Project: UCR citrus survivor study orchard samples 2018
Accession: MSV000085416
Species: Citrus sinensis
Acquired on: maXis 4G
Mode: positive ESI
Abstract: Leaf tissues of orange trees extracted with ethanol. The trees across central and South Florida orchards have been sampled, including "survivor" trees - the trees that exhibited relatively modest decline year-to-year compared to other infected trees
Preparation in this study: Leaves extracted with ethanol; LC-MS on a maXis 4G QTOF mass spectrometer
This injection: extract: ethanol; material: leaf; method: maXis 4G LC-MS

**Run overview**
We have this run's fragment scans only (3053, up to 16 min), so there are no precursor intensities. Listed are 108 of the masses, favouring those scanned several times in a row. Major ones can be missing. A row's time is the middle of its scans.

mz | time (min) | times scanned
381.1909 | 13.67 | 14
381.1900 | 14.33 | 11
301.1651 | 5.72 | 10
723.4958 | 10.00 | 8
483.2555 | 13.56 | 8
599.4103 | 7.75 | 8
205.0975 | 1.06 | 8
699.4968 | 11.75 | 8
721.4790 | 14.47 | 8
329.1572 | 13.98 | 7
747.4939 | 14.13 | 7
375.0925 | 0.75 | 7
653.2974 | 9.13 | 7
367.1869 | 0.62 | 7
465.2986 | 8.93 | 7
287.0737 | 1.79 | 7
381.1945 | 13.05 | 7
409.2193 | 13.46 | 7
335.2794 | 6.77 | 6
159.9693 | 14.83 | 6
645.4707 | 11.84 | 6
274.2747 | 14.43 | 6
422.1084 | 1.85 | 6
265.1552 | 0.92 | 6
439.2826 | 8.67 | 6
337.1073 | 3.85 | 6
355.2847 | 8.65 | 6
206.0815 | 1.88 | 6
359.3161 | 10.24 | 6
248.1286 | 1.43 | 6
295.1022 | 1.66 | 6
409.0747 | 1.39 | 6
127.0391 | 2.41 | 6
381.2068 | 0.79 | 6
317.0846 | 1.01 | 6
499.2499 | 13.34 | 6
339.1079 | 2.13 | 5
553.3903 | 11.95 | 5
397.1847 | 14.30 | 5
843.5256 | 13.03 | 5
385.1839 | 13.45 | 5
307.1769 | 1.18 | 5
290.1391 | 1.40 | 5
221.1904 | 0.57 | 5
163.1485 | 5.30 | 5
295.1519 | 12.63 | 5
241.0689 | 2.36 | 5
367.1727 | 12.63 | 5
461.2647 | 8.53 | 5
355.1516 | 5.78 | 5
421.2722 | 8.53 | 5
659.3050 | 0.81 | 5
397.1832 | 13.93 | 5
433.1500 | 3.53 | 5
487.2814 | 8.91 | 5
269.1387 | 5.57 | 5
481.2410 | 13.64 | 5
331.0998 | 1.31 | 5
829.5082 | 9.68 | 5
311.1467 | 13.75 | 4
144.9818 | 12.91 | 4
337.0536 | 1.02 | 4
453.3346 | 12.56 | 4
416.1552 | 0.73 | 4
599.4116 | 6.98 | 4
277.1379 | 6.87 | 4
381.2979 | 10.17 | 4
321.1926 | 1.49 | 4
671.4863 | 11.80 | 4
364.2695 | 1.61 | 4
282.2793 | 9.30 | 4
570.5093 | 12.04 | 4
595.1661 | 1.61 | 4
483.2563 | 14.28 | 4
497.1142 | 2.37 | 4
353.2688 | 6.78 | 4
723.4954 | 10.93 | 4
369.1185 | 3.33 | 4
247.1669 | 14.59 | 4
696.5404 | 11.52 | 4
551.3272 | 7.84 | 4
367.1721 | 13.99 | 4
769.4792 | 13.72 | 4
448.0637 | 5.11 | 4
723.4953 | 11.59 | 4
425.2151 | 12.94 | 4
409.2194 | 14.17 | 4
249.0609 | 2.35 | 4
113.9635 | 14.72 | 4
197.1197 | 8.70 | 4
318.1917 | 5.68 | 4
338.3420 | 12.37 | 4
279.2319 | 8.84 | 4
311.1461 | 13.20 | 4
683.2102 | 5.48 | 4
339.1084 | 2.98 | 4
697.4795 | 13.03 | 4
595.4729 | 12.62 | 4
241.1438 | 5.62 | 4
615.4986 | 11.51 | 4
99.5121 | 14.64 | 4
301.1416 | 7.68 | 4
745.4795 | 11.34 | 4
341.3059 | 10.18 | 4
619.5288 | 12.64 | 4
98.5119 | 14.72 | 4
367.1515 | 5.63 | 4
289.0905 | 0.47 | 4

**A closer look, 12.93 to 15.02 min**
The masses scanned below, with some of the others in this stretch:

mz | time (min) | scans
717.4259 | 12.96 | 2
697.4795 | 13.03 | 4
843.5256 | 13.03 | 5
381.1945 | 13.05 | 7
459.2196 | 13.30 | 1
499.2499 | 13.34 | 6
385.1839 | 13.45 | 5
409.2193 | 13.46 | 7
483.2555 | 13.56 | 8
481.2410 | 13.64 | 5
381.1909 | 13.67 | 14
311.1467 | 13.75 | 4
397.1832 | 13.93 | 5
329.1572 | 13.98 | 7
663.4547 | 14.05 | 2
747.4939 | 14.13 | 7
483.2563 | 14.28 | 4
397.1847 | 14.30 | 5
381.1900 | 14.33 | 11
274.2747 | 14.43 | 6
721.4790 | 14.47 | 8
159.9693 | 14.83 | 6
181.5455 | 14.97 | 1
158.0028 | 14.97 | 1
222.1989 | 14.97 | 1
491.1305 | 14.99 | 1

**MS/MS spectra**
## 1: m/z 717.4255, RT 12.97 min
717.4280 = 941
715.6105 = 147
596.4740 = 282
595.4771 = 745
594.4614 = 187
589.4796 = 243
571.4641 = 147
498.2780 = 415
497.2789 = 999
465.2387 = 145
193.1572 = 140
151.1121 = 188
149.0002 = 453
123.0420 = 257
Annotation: Fragments with one fitting formula: 151.1121 C10H15O+. No formula scored well. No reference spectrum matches.

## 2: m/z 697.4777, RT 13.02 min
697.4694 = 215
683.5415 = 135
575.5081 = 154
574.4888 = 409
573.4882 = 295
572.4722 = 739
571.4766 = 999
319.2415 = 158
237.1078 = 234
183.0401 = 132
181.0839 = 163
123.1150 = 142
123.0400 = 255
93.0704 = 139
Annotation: Ion formula probably C39H70O8P+. This scan alone may not settle the call.

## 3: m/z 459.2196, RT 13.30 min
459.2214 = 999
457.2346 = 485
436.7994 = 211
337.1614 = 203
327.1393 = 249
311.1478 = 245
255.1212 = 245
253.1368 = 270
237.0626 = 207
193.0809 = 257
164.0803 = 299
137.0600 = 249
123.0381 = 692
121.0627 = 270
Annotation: Fragments with one fitting formula: 137.0600 C8H9O2+. No formula scored well. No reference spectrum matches.

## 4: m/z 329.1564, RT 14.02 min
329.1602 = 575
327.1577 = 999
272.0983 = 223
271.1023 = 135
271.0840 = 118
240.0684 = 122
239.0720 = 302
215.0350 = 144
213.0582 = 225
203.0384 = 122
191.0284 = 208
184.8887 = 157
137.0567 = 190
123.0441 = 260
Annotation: Fragments with one fitting formula: 123.0441 C7H7O2+. No formula scored well. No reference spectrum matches.

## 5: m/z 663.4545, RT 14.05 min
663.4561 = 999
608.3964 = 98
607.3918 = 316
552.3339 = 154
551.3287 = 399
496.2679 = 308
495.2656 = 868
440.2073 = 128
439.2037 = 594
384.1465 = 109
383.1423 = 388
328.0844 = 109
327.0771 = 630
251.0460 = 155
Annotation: Tentative: Tris(2,4-di-tert-butylphenyl)phosphate (C42H63O4P, [M+H]+), CC(C)(C)c1ccc(OP(=O)(Oc2ccc(C(C)(C)C)cc2C(C)(C)C)Oc2ccc(C(C)(C)C)cc2C(C)(C)C)c(C(C)(C)C)c1, or a close isomer. Compound class: Organic phosphoric acids and derivatives.
Annotated peaks: 663.4561: C42H64O4P+ precursor; 607.3918: C38H56O4P+ loss of C4H8; 551.3287: C34H48O4P+; 495.2656: C30H40O4P+; 439.2037: C26H32O4P+; 328.0844: C18H17O4P+•; 327.0771: C18H16O4P+

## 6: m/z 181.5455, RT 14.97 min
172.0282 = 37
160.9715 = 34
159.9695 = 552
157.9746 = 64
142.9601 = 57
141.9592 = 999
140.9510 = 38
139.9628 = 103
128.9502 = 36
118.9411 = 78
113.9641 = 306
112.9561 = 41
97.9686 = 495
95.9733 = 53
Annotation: Reads as inorganic or metal-containing ion.

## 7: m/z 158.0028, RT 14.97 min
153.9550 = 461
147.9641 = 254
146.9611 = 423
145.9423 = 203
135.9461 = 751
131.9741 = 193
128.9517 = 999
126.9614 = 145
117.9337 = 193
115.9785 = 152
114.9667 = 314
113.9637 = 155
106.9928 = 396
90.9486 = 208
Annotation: Reads as inorganic or metal-containing ion.

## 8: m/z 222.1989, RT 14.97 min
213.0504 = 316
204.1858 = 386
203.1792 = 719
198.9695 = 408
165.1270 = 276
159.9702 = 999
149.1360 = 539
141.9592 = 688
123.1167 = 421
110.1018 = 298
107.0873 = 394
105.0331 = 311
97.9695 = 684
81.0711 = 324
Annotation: No formula scored well. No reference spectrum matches.

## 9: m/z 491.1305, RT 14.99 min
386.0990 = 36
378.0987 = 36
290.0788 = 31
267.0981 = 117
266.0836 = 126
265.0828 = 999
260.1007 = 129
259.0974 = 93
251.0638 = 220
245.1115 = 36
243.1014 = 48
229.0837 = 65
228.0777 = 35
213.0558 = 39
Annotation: Ion formula probably C25H24NaO9+.
Annotated peaks: 267.0981: C15H16NaO3+; 265.0828: C15H14NaO3+; 260.1007: C13H17NaO4+•; 243.1014: C15H15O3+; 229.0837: C12H14NaO3+

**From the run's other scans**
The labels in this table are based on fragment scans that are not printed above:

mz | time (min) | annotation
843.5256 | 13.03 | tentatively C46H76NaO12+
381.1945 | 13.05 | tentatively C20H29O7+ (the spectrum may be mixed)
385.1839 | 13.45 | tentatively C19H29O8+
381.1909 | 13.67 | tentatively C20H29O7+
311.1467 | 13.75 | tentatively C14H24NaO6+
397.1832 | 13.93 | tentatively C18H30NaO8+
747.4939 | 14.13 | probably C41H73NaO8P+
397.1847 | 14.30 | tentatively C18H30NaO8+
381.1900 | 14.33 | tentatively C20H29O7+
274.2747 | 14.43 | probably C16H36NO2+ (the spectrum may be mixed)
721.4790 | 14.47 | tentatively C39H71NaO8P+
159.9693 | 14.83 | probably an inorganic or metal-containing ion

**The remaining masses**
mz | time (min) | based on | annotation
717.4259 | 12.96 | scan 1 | unknown
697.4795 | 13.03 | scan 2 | tentatively C39H70O8P+
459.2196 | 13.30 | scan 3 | unknown
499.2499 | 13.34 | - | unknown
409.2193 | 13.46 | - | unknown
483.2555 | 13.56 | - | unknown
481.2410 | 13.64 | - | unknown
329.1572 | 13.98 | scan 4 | unknown
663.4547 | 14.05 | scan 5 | tentatively Tris(2,4-di-tert-butylphenyl)phosphate or an isomer, C42H63O4P [M+H]+, usually a lab contaminant
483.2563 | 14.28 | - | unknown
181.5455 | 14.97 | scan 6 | probably an inorganic or metal-containing ion
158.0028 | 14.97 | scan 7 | probably an inorganic or metal-containing ion
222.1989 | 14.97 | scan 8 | unknown
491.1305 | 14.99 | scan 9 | tentatively C25H24NaO9+